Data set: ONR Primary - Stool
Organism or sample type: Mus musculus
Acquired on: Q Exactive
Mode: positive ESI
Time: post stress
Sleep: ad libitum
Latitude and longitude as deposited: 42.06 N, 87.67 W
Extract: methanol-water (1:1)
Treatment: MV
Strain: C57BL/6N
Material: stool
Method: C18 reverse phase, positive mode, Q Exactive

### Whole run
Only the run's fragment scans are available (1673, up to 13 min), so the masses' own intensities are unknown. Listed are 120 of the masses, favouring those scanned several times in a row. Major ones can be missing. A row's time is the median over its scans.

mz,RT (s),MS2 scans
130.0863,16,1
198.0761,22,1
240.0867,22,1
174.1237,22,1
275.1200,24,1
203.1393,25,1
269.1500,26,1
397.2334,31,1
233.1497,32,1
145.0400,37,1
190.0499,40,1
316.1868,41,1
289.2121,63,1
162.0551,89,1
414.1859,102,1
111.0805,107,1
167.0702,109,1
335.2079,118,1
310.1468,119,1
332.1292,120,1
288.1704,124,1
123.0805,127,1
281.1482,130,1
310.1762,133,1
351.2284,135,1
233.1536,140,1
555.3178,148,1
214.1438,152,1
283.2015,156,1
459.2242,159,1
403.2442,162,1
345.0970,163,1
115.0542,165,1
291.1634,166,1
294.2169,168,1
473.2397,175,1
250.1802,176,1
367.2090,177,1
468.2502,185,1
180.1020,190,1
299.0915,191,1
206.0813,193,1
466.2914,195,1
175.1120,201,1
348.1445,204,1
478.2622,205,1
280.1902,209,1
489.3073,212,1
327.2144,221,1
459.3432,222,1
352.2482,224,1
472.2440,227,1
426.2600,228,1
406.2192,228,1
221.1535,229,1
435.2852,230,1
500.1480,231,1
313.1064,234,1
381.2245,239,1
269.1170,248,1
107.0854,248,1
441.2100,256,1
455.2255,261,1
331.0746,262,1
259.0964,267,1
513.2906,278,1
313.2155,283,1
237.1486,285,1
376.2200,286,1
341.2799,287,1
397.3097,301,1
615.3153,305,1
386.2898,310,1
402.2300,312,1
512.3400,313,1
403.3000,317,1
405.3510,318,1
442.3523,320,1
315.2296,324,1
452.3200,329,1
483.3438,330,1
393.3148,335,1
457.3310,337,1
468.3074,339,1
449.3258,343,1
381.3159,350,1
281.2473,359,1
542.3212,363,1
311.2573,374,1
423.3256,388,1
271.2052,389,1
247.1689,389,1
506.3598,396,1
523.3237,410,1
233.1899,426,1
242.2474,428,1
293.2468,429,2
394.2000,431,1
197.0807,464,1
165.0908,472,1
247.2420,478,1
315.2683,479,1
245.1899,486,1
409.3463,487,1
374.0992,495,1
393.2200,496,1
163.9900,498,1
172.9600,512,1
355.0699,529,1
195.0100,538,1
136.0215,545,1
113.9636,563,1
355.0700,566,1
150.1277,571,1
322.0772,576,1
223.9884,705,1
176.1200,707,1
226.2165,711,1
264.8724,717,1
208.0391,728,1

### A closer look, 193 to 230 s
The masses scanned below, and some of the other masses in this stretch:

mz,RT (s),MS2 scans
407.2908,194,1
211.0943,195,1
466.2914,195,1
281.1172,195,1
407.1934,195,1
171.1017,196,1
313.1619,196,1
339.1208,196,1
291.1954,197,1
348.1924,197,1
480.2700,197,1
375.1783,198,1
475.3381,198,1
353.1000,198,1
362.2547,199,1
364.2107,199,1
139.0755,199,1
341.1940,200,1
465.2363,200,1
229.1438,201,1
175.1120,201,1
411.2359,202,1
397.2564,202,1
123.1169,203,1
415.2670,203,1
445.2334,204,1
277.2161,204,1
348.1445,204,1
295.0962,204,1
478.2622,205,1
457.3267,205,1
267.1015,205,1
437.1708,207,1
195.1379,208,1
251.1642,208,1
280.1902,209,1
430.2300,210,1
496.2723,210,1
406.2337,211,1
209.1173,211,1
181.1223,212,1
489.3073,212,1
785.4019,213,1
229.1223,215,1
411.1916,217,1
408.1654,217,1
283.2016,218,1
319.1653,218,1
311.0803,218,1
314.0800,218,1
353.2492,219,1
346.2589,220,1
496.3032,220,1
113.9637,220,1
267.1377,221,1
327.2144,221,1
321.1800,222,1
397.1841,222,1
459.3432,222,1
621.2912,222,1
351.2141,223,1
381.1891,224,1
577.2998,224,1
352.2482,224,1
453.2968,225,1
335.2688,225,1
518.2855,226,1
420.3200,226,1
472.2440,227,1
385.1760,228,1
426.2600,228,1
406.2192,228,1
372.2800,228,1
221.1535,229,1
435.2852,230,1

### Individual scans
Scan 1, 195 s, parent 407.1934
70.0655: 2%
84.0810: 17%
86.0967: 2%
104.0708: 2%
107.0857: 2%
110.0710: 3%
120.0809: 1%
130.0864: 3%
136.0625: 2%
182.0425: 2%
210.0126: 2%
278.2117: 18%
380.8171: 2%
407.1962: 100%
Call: Ion C22H28N2NaO4+, likely [M+Na]+ of C22H28N2O4; structure open. Another ion of the same compound would help confirm this. Confidence 0.86.
Peak assignments: 70.0655: C4H8N+ | 84.0810: C5H10N+ | 86.0967: C5H12N+ | 104.0708: C4H10NO2+ | 107.0857: C8H11+ | 120.0809: C8H10N+ | 130.0864: C6H12NO2+ | 136.0625: C7H8N2O+• | 182.0425: C6H9NNaO4+ | 407.1962: C22H28N2NaO4+ precursor

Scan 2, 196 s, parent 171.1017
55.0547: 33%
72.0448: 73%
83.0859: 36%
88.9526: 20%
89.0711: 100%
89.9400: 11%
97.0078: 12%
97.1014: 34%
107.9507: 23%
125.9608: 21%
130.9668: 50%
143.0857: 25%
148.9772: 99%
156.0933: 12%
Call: The ion is C9H15O3+. Some main peaks are unassigned, so the spectrum may be mixed.

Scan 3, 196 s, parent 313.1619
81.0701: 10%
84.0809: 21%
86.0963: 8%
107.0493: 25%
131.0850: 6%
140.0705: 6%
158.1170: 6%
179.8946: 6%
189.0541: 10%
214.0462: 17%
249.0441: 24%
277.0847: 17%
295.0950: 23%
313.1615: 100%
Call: Small ions: 140.0705 C7H10NO2+, 131.0850 C10H11+, 107.0493 C7H7O+, 86.0963 C5H12N+, 84.0809 C5H10N+, 81.0701 C6H9+. Formula: undetermined. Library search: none.

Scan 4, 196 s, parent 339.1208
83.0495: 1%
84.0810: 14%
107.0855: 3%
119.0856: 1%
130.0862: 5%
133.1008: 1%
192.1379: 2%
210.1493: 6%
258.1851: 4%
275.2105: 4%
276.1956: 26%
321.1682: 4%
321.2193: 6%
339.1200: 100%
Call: Small ions: 133.1008 C10H13+, 130.0862 C6H12NO2+, 107.0855 C8H11+, 84.0810 C5H10N+. Formula: undetermined. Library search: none.

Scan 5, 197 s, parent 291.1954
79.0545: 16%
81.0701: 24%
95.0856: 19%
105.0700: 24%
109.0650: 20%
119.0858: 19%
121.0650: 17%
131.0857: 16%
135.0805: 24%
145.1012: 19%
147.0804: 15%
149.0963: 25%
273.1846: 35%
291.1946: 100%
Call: Losses from the precursor: H2O to 273.1846. Small ions: 149.0963 C10H13O+, 145.1012 C11H13+, 135.0805 C9H11O+, 131.0857 C10H11+, 121.0650 C8H9O+, 119.0858 C9H11+, 109.0650 C7H9O+, 105.0700 C8H9+, 95.0856 C7H11+, 81.0701 C6H9+, 79.0545 C6H7+. Formula: undetermined. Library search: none.

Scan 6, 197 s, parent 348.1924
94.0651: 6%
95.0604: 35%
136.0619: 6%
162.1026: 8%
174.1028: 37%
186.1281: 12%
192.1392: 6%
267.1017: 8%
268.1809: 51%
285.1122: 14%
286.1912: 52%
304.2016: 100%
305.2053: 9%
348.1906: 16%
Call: Small ions: 162.1026 C9H12N3+, 136.0619 C5H6N5+, 95.0604 C5H7N2+, 94.0651 C6H8N+. Ranked ion formulas (unconfirmed): C18H26N3O4+, score 0.41. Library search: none.

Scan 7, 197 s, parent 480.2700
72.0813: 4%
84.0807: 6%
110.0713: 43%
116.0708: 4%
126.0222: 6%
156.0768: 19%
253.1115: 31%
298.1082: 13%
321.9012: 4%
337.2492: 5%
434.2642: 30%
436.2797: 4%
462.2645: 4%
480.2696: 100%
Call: Losses from the precursor: CH2O2 to 434.2642. Small ions: 156.0768 C6H10N3O2+, 116.0708 C5H10NO2+, 110.0713 C5H8N3+, 84.0807 C5H10N+, 72.0813 C4H10N+. Formula: undetermined. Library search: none.

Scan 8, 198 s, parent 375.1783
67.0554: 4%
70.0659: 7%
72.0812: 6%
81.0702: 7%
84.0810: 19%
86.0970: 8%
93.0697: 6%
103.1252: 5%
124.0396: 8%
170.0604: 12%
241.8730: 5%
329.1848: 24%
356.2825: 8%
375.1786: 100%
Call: Small ions: 124.0396 C6H6NO2+, 93.0697 C7H9+, 86.0970 C5H12N+, 84.0810 C5H10N+, 81.0702 C6H9+, 72.0812 C4H10N+, 70.0659 C4H8N+. Formula: undetermined. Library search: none.

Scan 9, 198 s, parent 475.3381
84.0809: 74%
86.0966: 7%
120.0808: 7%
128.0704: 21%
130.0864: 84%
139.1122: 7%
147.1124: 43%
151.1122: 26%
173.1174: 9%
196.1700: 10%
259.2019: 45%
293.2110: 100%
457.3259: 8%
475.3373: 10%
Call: Small ions: 173.1174 C9H17O3+, 151.1122 C10H15O+, 147.1124 C6H15N2O2+, 139.1122 C9H15O+, 130.0864 C6H12NO2+, 120.0808 C8H10N+, 86.0966 C5H12N+, 84.0809 C5H10N+. Ranked ion formulas (unconfirmed): C25H43N6O3+, score 0.22. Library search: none.

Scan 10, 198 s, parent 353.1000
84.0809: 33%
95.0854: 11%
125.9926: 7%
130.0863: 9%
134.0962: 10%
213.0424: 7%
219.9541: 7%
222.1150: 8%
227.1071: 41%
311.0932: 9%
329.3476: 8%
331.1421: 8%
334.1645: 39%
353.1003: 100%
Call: Small ions: 134.0962 C9H12N+, 130.0863 C6H12NO2+, 95.0854 C7H11+, 84.0809 C5H10N+. Formula: undetermined. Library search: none.

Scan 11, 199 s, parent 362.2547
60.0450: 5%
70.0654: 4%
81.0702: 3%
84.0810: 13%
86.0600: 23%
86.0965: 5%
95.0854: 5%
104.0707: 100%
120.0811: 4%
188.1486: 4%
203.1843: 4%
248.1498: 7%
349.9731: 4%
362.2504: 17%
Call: Small ions: 104.0707 C4H10NO2+, 86.0965 C5H12N+, 86.0600 C4H8NO+, 84.0810 C5H10N+. Ranked ion formulas (unconfirmed): C18H36NO6+, score 0.43. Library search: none.

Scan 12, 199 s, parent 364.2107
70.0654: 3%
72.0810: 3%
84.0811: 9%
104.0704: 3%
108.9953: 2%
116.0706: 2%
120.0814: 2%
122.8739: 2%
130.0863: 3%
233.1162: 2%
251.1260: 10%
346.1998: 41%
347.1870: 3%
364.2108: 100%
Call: Ion C18H31NNaO5+, likely [M+Na]+ of C18H31NO5; structure open. Confidence 0.76.
Peak assignments: 70.0654: C4H8N+ | 72.0810: C4H10N+ | 84.0811: C5H10N+ | 104.0704: C4H10NO2+ | 116.0706: C5H10NO2+ | 120.0814: C8H10N+ | 130.0863: C6H12NO2+ | 251.1260: C12H20NaO4+ | 346.1998: C18H29NNaO4+ (loss of H2O) | 364.2108: C18H31NNaO5+ precursor

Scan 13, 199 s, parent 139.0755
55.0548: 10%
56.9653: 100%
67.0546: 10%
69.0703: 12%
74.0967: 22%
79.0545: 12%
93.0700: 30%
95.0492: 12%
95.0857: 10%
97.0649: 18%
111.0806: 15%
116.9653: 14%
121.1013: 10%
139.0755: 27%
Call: The ion is C8H11O2+.

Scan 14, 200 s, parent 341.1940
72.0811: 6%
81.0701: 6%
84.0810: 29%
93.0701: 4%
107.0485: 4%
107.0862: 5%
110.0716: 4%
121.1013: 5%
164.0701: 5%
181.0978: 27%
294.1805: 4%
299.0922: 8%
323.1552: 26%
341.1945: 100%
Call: Small ions: 121.1013 C9H13+, 107.0862 C8H11+, 93.0701 C7H9+, 84.0810 C5H10N+, 81.0701 C6H9+, 72.0811 C4H10N+. Formula: undetermined. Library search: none.

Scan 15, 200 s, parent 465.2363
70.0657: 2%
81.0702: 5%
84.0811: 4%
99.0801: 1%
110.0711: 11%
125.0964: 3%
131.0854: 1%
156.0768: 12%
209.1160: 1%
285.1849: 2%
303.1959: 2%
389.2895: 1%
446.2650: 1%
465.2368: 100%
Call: Ion C25H34N2NaO5+, likely [M+Na]+ of C25H34N2O5; structure open. Another ion of the same compound would help confirm this. Confidence 0.75.
Peak assignments: 70.0657: C4H8N+ | 81.0702: C6H9+ | 84.0811: C5H10N+ | 99.0801: C6H11O+ | 125.0964: C8H13O+ | 131.0854: C10H11+ | 285.1849: C19H25O2+ | 303.1959: C19H27O3+ | 465.2368: C25H34N2NaO5+ precursor

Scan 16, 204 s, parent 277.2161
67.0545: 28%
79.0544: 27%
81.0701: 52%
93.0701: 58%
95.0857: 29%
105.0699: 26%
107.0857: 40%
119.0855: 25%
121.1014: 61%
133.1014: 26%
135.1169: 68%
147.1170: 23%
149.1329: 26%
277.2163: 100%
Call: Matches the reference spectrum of FA 18:3;O: C18H30O3, ion [M+H-H2O]+. Class: fatty acid.
Peak assignments: 67.0545: C5H7+ | 79.0544: C6H7+ | 81.0701: C6H9+ | 93.0701: C7H9+ | 95.0857: C7H11+ | 105.0699: C8H9+ | 107.0857: C8H11+ | 119.0855: C9H11+ | 121.1014: C9H13+ | 133.1014: C10H13+ | 135.1169: C10H15+ | 147.1170: C11H15+ | 149.1329: C11H17+ | 277.2163: C18H29O2+ precursor

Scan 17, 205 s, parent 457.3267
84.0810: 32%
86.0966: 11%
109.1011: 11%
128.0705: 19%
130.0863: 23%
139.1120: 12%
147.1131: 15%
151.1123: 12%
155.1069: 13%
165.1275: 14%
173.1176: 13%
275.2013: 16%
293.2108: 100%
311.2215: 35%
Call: Ion formula probably C24H45N2O6+. Another ion of the same compound would help confirm this. Confidence 0.61.
Peak assignments: 84.0810: C5H10N+ | 86.0966: C5H12N+ | 109.1011: C8H13+ | 128.0705: C6H10NO2+ | 130.0863: C6H12NO2+ | 139.1120: C9H15O+ | 147.1131: C6H15N2O2+ | 151.1123: C10H15O+ | 155.1069: C9H15O2+ | 165.1275: C11H17O+ | 173.1176: C9H17O3+ | 293.2108: C18H29O3+ | 311.2215: C18H31O4+

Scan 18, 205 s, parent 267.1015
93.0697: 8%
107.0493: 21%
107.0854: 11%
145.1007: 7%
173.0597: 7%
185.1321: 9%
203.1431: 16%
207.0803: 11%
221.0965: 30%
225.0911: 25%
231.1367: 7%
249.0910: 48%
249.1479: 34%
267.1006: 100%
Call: The ion is C17H15O3+. Confidence 0.99.
Peak assignments: 93.0697: C7H9+ | 107.0493: C7H7O+ | 173.0597: C11H9O2+ (loss of C6H6O) | 207.0803: C15H11O+ (loss of C2H4O2) | 221.0965: C16H13O+ (loss of CH2O2) | 225.0911: C15H13O2+ (loss of C2H2O) | 249.0910: C17H13O2+ (loss of H2O) | 267.1006: C17H15O3+ precursor

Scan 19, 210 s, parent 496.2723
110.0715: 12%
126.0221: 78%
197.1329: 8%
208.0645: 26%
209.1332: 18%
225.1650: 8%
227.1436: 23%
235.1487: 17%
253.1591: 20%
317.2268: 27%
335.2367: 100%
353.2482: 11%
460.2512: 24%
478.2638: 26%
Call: The ion is C26H42NO6S+. Confidence 0.99.
Peak assignments: 126.0221: C2H8NO3S+ | 197.1329: C15H17+ | 208.0645: C7H14NO4S+ | 209.1332: C16H17+ | 227.1436: C16H19O+ | 235.1487: C18H19+ | 253.1591: C18H21O+ | 317.2268: C24H29+ | 335.2367: C24H31O+ | 353.2482: C24H33O2+ | 460.2512: C26H38NO4S+ (loss of 2 H2O) | 478.2638: C26H40NO5S+ (loss of H2O)

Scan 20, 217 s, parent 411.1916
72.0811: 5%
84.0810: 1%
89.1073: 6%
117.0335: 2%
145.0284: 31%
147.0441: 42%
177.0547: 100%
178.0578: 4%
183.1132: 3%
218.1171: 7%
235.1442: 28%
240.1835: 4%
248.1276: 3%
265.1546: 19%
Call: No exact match. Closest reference: Feruloylputrescine, COc1cc(C=CC(=O)NCCCCN)ccc1O ([M+H]+ 265.1547), shifted by +146.0368 (+C9H6O2). Formula C23H26N2O5, [M+H]+. The scaffold is a hypothesis.
Peak assignments: 72.0811: C4H10N+ | 89.1073: C4H13N2+ | 117.0335: C8H5O+ | 145.0284: C9H5O2+ | 147.0441: C9H7O2+ | 177.0547: C10H9O3+ | 218.1171: C13H16NO2+ | 235.1442: C13H19N2O2+ | 248.1276: C14H18NO3+ | 265.1546: C14H21N2O3+

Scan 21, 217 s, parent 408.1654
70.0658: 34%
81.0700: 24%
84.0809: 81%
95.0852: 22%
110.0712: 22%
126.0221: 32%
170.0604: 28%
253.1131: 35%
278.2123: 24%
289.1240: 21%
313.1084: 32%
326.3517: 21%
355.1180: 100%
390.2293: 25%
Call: Ion formula probably C20H26NO8+. Confidence 0.54.
Peak assignments: 70.0658: C4H8N+ | 81.0700: C6H9+ | 84.0809: C5H10N+ | 95.0852: C7H11+ | 170.0604: C11H8NO+ | 313.1084: C18H17O5+ | 355.1180: C20H19O6+ (loss of 2 H2O + NH3)

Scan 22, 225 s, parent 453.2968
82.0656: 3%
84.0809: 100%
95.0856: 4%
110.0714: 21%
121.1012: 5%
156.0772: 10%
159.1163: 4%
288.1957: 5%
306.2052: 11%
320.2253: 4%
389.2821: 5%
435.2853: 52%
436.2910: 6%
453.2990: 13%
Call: Losses from the precursor: H2O to 435.2853. Small ions: 110.0714 C5H8N3+, 84.0809 C5H10N+. Ranked ion formulas (unconfirmed): C25H37N6O2+, score 0.13. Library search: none.

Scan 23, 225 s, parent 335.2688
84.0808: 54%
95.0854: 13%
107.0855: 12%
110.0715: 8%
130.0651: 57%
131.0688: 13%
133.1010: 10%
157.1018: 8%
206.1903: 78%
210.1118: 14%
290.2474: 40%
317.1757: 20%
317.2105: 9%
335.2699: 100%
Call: Ion formula probably C20H35N2O2+. Confidence 0.76.
Peak assignments: 84.0808: C5H10N+ | 95.0854: C7H11+ | 107.0855: C8H11+ | 130.0651: C9H8N+ | 133.1010: C10H13+ | 157.1018: C12H13+ | 206.1903: C14H24N+ | 290.2474: C19H32NO+ (loss of CH3NO) | 335.2699: C20H35N2O2+ precursor

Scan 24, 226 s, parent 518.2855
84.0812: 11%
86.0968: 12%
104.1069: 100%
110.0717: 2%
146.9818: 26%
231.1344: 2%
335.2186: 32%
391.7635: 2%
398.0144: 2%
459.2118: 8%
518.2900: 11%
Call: Ion C23H46NNaO8P+, likely [M+Na]+ of C23H46NO8P; structure open. Confidence 0.81. Likely class: Glycerophospholipids.
Peak assignments: 84.0812: C5H10N+ | 86.0968: C5H12N+ | 104.1069: C5H14NO+ | 146.9818: C2H5NaO4P+ | 335.2186: C18H32NaO4+ | 459.2118: C20H37NaO8P+ (loss of C3H9N) | 518.2900: C23H46NNaO8P+ precursor

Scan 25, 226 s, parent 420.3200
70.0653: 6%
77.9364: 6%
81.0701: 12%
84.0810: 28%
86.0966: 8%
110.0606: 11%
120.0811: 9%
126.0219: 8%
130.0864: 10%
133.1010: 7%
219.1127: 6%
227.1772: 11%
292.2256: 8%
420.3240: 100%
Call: Ion formula probably C24H42N3O3+. This scan alone may not settle the call. Confidence 0.71.
Peak assignments: 70.0653: C4H8N+ | 81.0701: C6H9+ | 84.0810: C5H10N+ | 86.0966: C5H12N+ | 110.0606: C6H8NO+ | 120.0811: C8H10N+ | 130.0864: C6H12NO2+ | 133.1010: C10H13+ | 219.1127: C12H15N2O2+ | 420.3240: C24H42N3O3+ precursor

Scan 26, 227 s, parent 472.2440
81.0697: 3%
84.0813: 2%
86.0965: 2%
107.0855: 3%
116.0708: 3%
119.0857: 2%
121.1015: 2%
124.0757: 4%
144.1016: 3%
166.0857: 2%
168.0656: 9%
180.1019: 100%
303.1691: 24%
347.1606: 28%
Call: Ion formula probably C25H34N3O6+. Another ion of the same compound would help confirm this. Confidence 0.87.
Peak assignments: 168.0656: C8H10NO3+ | 180.1019: C10H14NO2+ | 303.1691: C17H23N2O3+ | 347.1606: C18H23N2O5+

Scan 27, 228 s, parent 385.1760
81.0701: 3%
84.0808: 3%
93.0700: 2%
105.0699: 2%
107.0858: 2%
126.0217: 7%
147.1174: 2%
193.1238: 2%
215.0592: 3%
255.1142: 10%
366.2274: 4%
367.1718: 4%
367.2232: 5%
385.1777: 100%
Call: The ion is C21H25N2O5+. This scan alone may not settle the call. Confidence 0.90.
Peak assignments: 81.0701: C6H9+ | 84.0808: C5H10N+ | 93.0700: C7H9+ | 105.0699: C8H9+ | 107.0858: C8H11+ | 147.1174: C11H15+ | 385.1777: C21H25N2O5+ precursor

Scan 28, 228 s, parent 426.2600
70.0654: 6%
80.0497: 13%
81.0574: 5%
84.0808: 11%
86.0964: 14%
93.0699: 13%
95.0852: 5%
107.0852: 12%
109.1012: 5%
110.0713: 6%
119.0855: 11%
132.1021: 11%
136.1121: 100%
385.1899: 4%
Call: Small ions: 136.1121 C9H14N+, 132.1021 C6H14NO2+, 119.0855 C9H11+, 110.0713 C5H8N3+, 107.0852 C8H11+, 93.0699 C7H9+, 86.0964 C5H12N+, 84.0808 C5H10N+, 80.0497 C5H6N+, 70.0654 C4H8N+. Ranked ion formulas (unconfirmed): C21H36N3O6+, score 0.35; C19H41NO7P+, score 0.10. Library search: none.

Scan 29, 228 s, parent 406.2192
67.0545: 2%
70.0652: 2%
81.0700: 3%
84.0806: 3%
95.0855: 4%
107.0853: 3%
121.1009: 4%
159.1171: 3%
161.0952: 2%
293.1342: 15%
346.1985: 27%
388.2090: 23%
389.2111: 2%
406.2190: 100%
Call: Ion formula probably C20H33NNaO6+. Confidence 0.74.
Peak assignments: 67.0545: C5H7+ | 70.0652: C4H8N+ | 81.0700: C6H9+ | 84.0806: C5H10N+ | 95.0855: C7H11+ | 107.0853: C8H11+ | 121.1009: C9H13+ | 159.1171: C12H15+ | 161.0952: C11H13O+ | 346.1985: C18H29NNaO4+ (loss of C2H4O2) | 388.2090: C20H31NNaO5+ (loss of H2O) | 406.2190: C20H33NNaO6+ precursor

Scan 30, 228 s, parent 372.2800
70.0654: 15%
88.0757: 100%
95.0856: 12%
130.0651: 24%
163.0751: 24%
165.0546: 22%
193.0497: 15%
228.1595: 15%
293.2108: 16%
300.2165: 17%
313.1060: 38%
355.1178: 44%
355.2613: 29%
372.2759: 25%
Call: Small ions: 130.0651 C9H8N+, 95.0856 C7H11+, 88.0757 C4H10NO+, 70.0654 C4H8N+. Formula: undetermined. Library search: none.

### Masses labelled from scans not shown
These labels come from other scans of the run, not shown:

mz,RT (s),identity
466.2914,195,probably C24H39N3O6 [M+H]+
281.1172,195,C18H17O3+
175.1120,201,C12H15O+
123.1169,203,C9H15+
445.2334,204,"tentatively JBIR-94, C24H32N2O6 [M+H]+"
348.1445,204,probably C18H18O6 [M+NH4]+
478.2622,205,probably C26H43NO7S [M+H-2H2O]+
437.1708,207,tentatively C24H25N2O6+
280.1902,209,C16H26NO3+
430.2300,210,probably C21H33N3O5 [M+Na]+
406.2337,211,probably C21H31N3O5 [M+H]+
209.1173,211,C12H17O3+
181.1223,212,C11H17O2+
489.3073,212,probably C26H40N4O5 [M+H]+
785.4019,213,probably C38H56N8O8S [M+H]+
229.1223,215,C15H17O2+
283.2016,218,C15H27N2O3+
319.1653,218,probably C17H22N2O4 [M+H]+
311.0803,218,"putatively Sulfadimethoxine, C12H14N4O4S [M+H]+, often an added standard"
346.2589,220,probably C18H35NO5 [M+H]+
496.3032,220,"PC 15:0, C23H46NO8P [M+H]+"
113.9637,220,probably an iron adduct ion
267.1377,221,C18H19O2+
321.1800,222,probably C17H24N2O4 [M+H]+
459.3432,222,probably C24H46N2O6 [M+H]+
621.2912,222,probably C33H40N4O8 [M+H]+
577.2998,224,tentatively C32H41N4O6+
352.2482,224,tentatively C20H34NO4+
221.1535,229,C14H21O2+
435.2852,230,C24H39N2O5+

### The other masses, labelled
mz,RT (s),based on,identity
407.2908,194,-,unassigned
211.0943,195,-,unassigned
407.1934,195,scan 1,probably C22H28N2O4 [M+Na]+
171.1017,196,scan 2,probably C9H15O3+ (the spectrum may be mixed)
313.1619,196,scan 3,unassigned
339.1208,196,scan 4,unassigned
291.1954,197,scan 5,unassigned
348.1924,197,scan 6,unassigned
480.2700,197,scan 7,unassigned
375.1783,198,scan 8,unassigned
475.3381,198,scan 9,unassigned
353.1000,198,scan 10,unassigned
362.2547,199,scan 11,unassigned
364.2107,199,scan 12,probably C18H31NO5 [M+Na]+
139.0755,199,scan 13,probably C8H11O2+
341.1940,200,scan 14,unassigned
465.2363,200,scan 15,probably C25H34N2O5 [M+Na]+
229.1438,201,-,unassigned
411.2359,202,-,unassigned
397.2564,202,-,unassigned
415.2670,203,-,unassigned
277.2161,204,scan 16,"putatively FA 18:3;O, C18H30O3 [M+H-H2O]+"
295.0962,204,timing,probably [M+H-2H2O]+ of the molecule that gives 348.1445 (C18H18O6)
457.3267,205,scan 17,tentatively C24H45N2O6+
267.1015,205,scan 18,C17H15O3+
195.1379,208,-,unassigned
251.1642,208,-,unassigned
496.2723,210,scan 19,C26H42NO6S+
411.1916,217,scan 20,probably C23H26N2O5 [M+H]+
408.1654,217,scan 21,tentatively C20H26NO8+
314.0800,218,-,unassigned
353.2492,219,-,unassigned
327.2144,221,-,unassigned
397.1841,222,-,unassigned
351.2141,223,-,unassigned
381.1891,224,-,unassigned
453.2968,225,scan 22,unassigned
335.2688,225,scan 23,tentatively C20H35N2O2+
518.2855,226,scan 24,probably C23H46NO8P [M+Na]+
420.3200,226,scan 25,tentatively C24H42N3O3+
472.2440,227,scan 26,tentatively C25H34N3O6+
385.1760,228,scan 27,probably C21H25N2O5+
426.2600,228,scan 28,unassigned
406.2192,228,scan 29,tentatively C20H33NNaO6+
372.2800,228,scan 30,unassigned

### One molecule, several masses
- At 204 s, 2 masses probably come from one molecule, C18H18O6: 348.1445 [M+NH4]+ and 295.0962 [M+H-2H2O]+.